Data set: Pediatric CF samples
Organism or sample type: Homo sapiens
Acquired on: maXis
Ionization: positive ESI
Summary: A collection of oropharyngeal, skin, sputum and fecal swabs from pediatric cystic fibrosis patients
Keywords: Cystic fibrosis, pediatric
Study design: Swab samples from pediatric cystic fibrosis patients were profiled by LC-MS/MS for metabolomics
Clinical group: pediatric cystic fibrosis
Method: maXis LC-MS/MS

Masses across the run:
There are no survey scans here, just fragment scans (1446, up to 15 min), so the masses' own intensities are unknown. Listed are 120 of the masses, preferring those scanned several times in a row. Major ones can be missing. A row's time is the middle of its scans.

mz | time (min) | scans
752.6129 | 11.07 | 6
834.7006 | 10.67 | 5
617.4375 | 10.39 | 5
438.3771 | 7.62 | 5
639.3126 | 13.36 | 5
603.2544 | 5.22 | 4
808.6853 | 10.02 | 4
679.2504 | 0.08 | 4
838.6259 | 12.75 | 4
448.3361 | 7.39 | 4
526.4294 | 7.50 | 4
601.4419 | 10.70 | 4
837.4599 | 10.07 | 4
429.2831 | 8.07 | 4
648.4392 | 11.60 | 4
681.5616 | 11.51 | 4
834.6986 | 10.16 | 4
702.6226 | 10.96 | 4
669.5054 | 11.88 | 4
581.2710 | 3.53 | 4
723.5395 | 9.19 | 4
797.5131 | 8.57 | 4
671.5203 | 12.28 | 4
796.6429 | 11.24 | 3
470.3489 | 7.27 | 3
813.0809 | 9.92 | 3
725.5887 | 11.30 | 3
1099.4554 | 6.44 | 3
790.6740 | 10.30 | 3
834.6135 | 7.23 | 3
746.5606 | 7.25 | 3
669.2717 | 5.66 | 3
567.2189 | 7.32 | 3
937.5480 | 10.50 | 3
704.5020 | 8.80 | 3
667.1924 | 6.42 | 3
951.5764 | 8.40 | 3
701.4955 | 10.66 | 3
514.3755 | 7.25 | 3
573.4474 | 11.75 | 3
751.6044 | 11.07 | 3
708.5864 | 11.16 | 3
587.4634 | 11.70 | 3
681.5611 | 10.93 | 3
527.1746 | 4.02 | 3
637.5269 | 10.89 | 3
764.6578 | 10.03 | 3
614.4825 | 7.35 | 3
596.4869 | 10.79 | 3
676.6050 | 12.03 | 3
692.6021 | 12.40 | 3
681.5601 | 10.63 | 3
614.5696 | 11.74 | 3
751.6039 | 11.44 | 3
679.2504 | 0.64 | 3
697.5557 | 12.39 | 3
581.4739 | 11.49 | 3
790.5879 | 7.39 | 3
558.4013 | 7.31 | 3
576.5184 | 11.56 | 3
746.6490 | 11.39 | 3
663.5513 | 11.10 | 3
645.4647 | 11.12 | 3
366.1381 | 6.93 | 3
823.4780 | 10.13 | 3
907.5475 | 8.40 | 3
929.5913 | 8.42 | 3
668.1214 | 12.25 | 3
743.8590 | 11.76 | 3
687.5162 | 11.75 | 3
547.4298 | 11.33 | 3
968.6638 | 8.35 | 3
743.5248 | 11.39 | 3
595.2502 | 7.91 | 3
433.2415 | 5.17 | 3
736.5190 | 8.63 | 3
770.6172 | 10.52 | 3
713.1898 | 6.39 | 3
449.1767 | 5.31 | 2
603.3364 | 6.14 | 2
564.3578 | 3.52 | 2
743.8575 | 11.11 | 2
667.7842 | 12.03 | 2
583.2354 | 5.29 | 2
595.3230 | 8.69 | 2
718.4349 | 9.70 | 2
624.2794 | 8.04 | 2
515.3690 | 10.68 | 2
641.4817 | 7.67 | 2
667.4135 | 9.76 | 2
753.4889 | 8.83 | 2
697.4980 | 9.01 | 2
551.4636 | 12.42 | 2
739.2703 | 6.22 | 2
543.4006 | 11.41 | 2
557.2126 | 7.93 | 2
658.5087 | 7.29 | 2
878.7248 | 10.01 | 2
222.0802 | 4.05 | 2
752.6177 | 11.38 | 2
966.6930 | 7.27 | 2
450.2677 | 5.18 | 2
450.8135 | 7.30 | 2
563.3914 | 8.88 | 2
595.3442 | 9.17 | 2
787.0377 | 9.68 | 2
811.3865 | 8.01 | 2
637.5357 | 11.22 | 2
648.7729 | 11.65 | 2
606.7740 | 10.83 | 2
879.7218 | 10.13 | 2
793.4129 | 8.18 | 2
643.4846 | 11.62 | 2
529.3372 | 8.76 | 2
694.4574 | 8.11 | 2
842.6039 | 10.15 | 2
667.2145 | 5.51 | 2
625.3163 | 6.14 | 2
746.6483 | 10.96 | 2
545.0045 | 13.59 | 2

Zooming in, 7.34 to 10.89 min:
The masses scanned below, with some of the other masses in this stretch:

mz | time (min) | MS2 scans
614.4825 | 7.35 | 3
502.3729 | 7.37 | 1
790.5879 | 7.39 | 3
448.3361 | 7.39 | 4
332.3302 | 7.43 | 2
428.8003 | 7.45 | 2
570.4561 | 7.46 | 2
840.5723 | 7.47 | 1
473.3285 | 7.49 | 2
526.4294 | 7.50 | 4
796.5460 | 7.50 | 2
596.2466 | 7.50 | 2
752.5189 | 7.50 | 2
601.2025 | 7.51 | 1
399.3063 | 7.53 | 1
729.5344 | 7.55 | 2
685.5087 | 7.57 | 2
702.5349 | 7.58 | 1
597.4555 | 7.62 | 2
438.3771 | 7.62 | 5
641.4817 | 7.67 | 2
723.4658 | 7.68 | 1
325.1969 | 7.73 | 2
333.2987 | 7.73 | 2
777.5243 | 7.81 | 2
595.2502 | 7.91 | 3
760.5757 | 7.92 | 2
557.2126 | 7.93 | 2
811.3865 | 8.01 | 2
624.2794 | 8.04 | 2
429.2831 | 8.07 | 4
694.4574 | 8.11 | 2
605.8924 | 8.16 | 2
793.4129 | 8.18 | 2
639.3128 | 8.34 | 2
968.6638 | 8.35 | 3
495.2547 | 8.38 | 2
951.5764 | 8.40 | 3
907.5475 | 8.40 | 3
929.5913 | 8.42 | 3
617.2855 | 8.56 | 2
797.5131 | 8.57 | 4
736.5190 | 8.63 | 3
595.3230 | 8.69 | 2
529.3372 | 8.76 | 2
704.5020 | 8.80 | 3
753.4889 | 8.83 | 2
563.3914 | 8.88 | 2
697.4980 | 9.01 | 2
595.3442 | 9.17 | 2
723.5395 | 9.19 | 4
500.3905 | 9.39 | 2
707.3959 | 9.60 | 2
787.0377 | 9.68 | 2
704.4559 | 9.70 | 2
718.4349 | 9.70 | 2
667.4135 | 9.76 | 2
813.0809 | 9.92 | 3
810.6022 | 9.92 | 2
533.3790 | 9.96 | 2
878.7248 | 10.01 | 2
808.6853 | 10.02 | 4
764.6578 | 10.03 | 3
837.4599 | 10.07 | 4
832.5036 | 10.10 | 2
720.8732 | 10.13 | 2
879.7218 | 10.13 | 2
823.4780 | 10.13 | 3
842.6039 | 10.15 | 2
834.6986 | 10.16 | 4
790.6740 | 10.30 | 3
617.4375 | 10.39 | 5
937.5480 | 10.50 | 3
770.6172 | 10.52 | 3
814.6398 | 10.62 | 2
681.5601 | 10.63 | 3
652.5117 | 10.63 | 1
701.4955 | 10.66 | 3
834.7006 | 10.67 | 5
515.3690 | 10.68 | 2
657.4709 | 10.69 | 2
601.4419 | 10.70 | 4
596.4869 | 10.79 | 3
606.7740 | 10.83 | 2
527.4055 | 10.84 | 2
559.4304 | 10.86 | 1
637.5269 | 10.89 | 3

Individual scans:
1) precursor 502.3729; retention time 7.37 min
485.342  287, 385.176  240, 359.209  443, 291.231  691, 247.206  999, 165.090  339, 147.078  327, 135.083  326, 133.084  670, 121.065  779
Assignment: Ion formula C27H52NO7+; adduct and structure open. A better scan would help confirm this.

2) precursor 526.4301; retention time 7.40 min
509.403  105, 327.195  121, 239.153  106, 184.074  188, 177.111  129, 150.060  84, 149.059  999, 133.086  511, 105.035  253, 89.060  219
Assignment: Tentative composition C27H60NO8+.
Peak formulas, by exact mass: 509.403 C27H57O8+ loss of NH3 | 149.059 C9H9O2+
Possible structures for C27H56O8 [M+NH4]+ (probability): CCCCCCCCCCCCCOCCOCCOCCOCCOCCOCCOCCO, p=0.27 | CC(C)CCCCCCCCCCOCCOCCOCCOCCOCCOCCOCCO, p=0.10 | not listed, p=0.63

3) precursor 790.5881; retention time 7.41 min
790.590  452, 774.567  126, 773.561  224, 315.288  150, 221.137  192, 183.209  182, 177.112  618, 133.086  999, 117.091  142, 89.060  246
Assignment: Tentative composition C39H84NO14+.
Peak formulas, by exact mass: 790.590 C39H84NO14+ (precursor) | 773.561 C39H81O14+ loss of NH3 | 315.288 C19H39O3+ | 221.137 C10H21O5+ | 183.209 C13H27+ | 177.112 C8H17O4+ | 133.086 C6H13O3+ | 117.091 C6H13O2+ | 89.060 C4H9O2+
Possible structures for C39H80O14 [M+NH4]+ (probability): CCCCCCCCCCCCCOCCOCCOCCOCCOCCOCCOCCOCCOCCOCCOCCOCCOCCO, p=0.22 | CC(C)CCCCCCCCCCOCCOCCOCCOCCOCCOCCOCCOCCOCCOCCOCCOCCOCCO, p=0.04 | not listed, p=0.74

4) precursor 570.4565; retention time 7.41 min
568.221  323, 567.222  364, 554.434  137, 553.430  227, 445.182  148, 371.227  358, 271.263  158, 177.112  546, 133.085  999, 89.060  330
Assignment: Likely formula C29H60O9 ([M+NH4]+, ion C29H64NO9+). A better scan would help confirm this.
Peak formulas, by exact mass: 553.430 C29H61O9+ loss of NH3 | 371.227 C16H35O9+ | 271.263 C17H35O2+ | 177.112 C8H17O4+ | 133.085 C6H13O3+ | 89.060 C4H9O2+
Possible structures for C29H60O9 [M+NH4]+ (probability): CCCCCCCCCCCCCOCCOCCOCCOCCOCCOCCOCCOCCO, p=0.11 | not listed, p=0.89

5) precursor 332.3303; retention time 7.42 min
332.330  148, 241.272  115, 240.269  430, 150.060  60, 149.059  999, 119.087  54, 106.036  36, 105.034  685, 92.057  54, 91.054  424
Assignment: Tentative composition C23H42N+. Much of the strong signal is not assigned to this ion.

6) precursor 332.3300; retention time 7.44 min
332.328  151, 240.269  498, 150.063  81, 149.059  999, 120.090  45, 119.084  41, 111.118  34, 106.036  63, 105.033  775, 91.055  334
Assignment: Tentative composition C23H42N+. Much of the strong signal is not assigned to this ion.

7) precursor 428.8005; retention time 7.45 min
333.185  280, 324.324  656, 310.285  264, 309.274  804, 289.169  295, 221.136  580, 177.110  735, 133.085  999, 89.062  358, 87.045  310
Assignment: Unassigned.

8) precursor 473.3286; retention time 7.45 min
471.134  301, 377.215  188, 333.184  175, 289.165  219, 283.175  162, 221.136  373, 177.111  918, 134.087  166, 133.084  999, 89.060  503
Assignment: By mass alone: 89.060 C4H9O2+. Commonly read as 89.060 (polyethylene glycol unit), though other structures fit.

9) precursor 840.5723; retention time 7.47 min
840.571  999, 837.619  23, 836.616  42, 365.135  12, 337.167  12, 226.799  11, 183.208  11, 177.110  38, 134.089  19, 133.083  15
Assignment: Tentative composition C46H83NO10P+. A better scan would help confirm this.

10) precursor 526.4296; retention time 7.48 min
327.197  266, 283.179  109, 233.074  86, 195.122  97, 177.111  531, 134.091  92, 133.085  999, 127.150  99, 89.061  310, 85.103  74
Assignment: Tentative composition C27H60NO8+.
Peak formulas, by exact mass: 195.122 C8H19O5+
Possible structures for C27H56O8 [M+NH4]+ (probability): CCCCCCCCCCCCCOCCOCCOCCOCCOCCOCCOCCO, p=0.10 | not listed, p=0.90

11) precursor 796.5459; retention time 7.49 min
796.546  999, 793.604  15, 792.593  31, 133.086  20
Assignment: Tentative composition C44H79NO9P+. A better scan would help confirm this.

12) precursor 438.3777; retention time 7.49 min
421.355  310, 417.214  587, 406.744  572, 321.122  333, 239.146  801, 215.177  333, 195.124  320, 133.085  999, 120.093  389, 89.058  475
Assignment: Tentative composition C23H52NO6+. A better scan would help confirm this. Much of the strong signal is not assigned to this ion.

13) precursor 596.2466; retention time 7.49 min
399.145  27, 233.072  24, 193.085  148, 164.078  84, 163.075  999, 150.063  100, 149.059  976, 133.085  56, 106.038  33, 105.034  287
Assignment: Likely formula C32H34O10 ([M+NH4]+, ion C32H38NO10+).
Peak formulas, by exact mass: 193.085 C11H13O3+ | 163.075 C10H11O2+ | 149.059 C9H9O2+ | 133.085 C6H13O3+ | 105.034 C7H5O+

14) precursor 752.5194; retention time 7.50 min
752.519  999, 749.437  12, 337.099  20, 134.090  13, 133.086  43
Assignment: Tentative composition C42H75NO8P+. A better scan would help confirm this.

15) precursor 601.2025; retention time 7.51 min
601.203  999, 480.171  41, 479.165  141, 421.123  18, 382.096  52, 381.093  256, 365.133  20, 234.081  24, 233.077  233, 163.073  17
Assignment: Comes out with scan 13, and the two masses fit one molecule, C32H34O10, as [M+NH4]+ there and [M+Na]+ here. So this ion is probably C32H34NaO10+.
Peak formulas, by exact mass: 601.203 C32H34NaO10+ (precursor) | 479.165 C25H28NaO8+ | 421.123 C22H22NaO7+ | 381.093 C19H18NaO7+ | 365.133 C20H22NaO5+ | 233.077 C11H14NaO4+ | 163.073 C8H12NaO2+

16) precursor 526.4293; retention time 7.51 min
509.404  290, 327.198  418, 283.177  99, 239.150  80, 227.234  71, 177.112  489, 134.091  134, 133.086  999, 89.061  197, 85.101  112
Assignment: Likely formula C27H56O8 ([M+NH4]+, ion C27H60NO8+). A better scan would help confirm this.
Peak formulas, by exact mass: 509.404 C27H57O8+ loss of NH3 | 85.101 C6H13+
Possible structures for C27H56O8 [M+NH4]+ (probability): CCCCCCCCCCCCCOCCOCCOCCOCCOCCOCCOCCO, p=0.15 | CCCCCCCCCCCC(C)OCCOCCOCCOCCOCCOCCOCCO (in silico), p=0.08 | not listed, p=0.77

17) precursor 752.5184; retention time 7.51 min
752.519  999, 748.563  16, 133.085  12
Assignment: Tentative composition C42H75NO8P+. A better scan would help confirm this.

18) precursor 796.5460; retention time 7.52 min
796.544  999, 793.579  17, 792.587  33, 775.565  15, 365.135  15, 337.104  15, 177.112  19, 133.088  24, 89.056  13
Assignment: Tentative composition C44H79NO9P+. A better scan would help confirm this.

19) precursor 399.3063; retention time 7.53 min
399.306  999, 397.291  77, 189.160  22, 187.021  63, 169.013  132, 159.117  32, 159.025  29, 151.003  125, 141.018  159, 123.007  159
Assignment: By mass alone: 159.117 C12H15+.

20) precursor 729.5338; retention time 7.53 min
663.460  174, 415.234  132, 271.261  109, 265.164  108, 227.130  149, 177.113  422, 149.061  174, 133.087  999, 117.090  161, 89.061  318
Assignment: Likely formula C37H76O13 ([M+H]+, ion C37H77O13+).

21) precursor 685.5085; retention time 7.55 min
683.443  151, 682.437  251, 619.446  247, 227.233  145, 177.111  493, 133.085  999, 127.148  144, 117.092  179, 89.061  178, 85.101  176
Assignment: Likely formula C35H72O12 ([M+H]+, ion C35H73O12+).
Peak formulas, by exact mass: 177.111 C8H17O4+ | 133.085 C6H13O3+ | 127.148 C9H19+ | 85.101 C6H13+
Possible structures for C35H72O12 [M+H]+ (probability): CCCCCCCCCCCCCOCCOCCOCCOCCOCCOCCOCCOCCOCCOCCOCCO, p=0.15 | CC(C)CCCCCCCCCCOCCOCCOCCOCCOCCOCCOCCOCCOCCOCCOCCO, p=0.03 | not listed, p=0.82

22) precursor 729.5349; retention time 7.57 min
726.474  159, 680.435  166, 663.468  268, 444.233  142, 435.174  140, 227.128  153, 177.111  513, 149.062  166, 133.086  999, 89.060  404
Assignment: Likely formula C37H76O13 ([M+H]+, ion C37H77O13+).
Peak formulas, by exact mass: 663.468 C35H67O11+ | 227.128 C12H19O4+ | 177.111 C8H17O4+ | 133.086 C6H13O3+ | 89.060 C4H9O2+
Possible structures for C37H76O13 [M+H]+ (probability): CCCCCCCCCCCCCOCCOCCOCCOCCOCCOCCOCCOCCOCCOCCOCCOCCO, p=0.07 | CC(C)CCCCCCCCCCOCCOCCOCCOCCOCCOCCOCCOCCOCCOCCOCCOCCO, p=0.03 | not listed, p=0.90

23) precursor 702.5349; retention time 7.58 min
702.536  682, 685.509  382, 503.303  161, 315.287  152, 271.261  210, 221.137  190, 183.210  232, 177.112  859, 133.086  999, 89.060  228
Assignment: Appears at about the same time as scan 21, and together they fit one molecule, C35H72O12, as [M+H]+ there and [M+NH4]+ here. So this ion is probably C35H76NO12+.
Peak formulas, by exact mass: 702.536 C35H76NO12+ (precursor) | 685.509 C35H73O12+ loss of NH3 | 503.303 C22H47O12+ | 315.287 C19H39O3+ | 271.261 C17H35O2+ | 221.137 C10H21O5+ | 183.210 C13H27+ | 177.112 C8H17O4+ | 133.086 C6H13O3+ | 89.060 C4H9O2+
Possible structures for C35H72O12 [M+NH4]+ (probability): CCCCCCCCCCCCCOCCOCCOCCOCCOCCOCCOCCOCCOCCOCCOCCO, p=0.32 | CC(C)CCCCCCCCCCOCCOCCOCCOCCOCCOCCOCCOCCOCCOCCOCCO, p=0.04 | not listed, p=0.64

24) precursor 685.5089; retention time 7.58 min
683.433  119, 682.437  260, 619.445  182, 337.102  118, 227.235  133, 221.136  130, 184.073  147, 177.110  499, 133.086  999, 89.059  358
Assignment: Tentative composition C35H73O12+.
Peak formulas, by exact mass: 227.235 C15H31O+ | 133.086 C6H13O3+ | 89.059 C4H9O2+
Possible structures for C35H72O12 [M+H]+ (probability): CCCCCCCCCCCCCOCCOCCOCCOCCOCCOCCOCCOCCOCCOCCOCCO, p=0.14 | not listed, p=0.86

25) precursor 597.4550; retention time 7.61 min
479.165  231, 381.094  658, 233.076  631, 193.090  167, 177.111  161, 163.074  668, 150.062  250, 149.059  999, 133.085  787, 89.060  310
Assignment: Tentative composition C31H65O10+. A better scan would help confirm this.

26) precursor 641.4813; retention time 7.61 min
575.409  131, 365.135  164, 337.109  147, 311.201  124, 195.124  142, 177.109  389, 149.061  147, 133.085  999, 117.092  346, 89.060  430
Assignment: Likely formula C33H68O11 ([M+H]+, ion C33H69O11+).
Peak formulas, by exact mass: 311.201 C21H27O2+ | 133.085 C6H13O3+ | 89.060 C4H9O2+
Possible structures for C33H68O11 [M+H]+ (probability): C13-Alcohol-10-ethoxylate, CCCCCCCCCCCCCOCCOCCOCCOCCOCCOCCOCCOCCOCCOCCO, p=0.29 | not listed, p=0.71

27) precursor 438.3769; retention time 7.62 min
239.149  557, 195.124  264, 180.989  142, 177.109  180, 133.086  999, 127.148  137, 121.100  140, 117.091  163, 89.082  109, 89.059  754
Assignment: Tentative composition C23H52NO6+.
Peak formulas, by exact mass: 239.149 C10H23O6+ | 127.148 C9H19+ | 117.091 C6H13O2+
Possible structures for C23H48O6 [M+NH4]+ (probability): 2-[2-[2-[2-(2-tridecoxyethoxy)ethoxy]ethoxy]ethoxy]ethanol, CCCCCCCCCCCCCOCCOCCOCCOCCOCCO, p=0.37 | not listed, p=0.63

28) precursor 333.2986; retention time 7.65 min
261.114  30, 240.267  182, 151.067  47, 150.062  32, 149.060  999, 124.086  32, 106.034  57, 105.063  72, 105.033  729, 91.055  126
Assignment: Tentative composition C19H41O4+. A better scan would help confirm this.

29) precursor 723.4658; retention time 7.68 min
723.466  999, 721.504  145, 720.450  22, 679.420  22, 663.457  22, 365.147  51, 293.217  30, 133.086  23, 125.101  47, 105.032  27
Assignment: By mass alone: 133.086 C6H13O3+. Commonly read as 133.086 (polyethylene glycol unit), though other structures fit.

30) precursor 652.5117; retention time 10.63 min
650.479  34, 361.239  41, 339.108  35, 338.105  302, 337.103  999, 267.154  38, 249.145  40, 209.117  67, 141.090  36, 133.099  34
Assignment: Tentative composition C38H70NO7+. This ion alone may not settle the call.

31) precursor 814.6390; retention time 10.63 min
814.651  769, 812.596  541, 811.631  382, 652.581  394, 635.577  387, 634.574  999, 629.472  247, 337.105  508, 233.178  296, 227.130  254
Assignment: Tentative composition C46H88NO10+.

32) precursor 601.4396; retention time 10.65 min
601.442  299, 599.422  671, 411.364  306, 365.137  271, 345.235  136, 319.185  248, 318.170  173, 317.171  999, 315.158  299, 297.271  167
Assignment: Tentative composition C35H62NaO6+. This ion alone may not settle the call.

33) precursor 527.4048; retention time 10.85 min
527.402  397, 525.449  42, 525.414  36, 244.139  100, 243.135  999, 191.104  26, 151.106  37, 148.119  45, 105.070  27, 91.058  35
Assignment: Tentative composition C32H56NaO4+.
Peak formulas, by exact mass: 527.402 C32H56NaO4+ (precursor) | 243.135 C14H20NaO2+

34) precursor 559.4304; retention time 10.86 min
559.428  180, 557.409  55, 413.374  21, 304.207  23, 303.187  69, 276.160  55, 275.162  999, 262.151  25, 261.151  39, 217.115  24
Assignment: Tentative composition C33H60NaO5+. A better scan would help confirm this.
Peak formulas, by exact mass: 559.428 C33H60NaO5+ (precursor) | 275.162 C15H24NaO3+

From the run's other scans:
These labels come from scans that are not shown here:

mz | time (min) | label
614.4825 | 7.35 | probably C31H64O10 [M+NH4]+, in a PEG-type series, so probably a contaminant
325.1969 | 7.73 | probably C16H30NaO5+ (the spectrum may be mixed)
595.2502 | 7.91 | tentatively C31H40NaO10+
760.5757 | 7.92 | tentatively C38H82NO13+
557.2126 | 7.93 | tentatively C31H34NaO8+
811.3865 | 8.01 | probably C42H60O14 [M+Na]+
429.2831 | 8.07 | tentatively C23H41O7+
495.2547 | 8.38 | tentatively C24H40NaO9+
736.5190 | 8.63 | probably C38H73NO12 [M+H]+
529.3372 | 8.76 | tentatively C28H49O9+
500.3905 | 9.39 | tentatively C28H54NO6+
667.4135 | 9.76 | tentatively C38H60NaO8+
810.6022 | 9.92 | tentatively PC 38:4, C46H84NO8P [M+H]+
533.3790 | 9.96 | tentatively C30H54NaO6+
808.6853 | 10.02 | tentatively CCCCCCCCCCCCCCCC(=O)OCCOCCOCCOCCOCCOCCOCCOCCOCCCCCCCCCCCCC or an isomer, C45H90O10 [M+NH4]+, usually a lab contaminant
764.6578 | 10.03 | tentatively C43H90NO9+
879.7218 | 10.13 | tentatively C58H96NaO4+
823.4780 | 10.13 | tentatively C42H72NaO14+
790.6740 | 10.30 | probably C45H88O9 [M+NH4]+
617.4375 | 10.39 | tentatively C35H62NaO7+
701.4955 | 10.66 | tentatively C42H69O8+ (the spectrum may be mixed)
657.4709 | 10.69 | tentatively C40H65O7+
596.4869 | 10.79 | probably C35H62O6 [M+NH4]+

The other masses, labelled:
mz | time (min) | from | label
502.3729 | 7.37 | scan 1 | probably C27H52NO7+
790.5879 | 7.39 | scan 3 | tentatively C39H84NO14+, in a PEG-type series, so probably a contaminant
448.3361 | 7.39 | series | probably an ethoxylated polymer, in a series with steps of C2H4O
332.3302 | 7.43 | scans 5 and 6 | tentatively C23H42N+ (the spectrum may be mixed)
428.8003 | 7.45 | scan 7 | unknown
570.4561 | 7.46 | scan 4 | probably C29H60O9 [M+NH4]+, in a PEG-type series, so probably a contaminant
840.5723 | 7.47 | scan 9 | tentatively C46H83NO10P+
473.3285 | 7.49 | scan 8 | unknown
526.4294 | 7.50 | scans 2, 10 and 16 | probably C27H56O8 [M+NH4]+, in a PEG-type series, so probably a contaminant
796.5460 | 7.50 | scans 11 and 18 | tentatively C44H79NO9P+
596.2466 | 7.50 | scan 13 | probably C32H34O10 [M+NH4]+
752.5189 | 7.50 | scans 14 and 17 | tentatively C42H75NO8P+
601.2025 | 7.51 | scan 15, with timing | probably [M+Na]+ of the molecule that gives 596.2466 (C32H34O10)
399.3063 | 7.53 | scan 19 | unknown
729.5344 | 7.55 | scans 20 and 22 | probably C37H76O13 [M+H]+
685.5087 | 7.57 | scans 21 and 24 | probably C35H72O12 [M+H]+
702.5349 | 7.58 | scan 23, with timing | probably [M+NH4]+ of the molecule that gives 685.5087 (C35H72O12)
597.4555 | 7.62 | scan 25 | tentatively C31H65O10+
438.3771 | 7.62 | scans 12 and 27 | tentatively C23H52NO6+ (the spectrum may be mixed), in a PEG-type series, so probably a contaminant
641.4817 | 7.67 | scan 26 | probably C33H68O11 [M+H]+
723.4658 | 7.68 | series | probably an ethoxylated polymer, in a series with steps of C2H4O
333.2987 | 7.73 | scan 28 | tentatively C19H41O4+
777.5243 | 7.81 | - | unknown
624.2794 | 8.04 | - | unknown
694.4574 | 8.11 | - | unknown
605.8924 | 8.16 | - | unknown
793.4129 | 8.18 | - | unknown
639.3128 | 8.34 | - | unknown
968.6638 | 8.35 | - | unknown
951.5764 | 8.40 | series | probably an ethoxylated polymer, in a series with steps of C2H4O
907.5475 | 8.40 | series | probably an ethoxylated polymer, in a series with steps of C2H4O
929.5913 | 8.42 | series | probably an ethoxylated polymer, in a series with steps of C2H4O
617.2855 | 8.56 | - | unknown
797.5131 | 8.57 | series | probably an ethoxylated polymer, in a series with steps of C2H4O
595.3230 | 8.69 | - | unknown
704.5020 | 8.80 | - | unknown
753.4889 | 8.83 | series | probably an ethoxylated polymer, in a series with steps of C2H4O
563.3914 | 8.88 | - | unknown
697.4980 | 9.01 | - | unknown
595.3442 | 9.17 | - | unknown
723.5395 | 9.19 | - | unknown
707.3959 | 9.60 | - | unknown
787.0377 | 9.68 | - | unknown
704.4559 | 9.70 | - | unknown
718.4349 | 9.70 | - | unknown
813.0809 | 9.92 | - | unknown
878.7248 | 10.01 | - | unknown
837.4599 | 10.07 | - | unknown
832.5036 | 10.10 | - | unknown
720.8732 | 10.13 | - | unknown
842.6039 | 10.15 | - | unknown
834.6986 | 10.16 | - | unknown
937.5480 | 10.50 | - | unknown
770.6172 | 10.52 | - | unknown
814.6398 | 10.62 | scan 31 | tentatively C46H88NO10+
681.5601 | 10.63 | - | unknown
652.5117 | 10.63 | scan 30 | tentatively C38H70NO7+
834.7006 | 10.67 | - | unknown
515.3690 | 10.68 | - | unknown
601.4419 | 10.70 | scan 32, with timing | probably [M+Na]+ of the molecule that gives 596.4869 (C35H62O6)
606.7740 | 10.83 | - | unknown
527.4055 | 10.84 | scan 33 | tentatively C32H56NaO4+
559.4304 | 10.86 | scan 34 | tentatively C33H60NaO5+
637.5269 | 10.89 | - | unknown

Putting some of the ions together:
- At 7.50 min, 2 masses probably come from one molecule, C32H34O10: 596.2466 [M+NH4]+ and 601.2025 [M+Na]+.
- At 7.57 min, 2 masses probably come from one molecule, C35H72O12: 685.5087 [M+H]+ and 702.5349 [M+NH4]+.
- At 10.79 min, 2 masses probably come from one molecule, C35H62O6: 596.4869 [M+NH4]+ and 601.4419 [M+Na]+.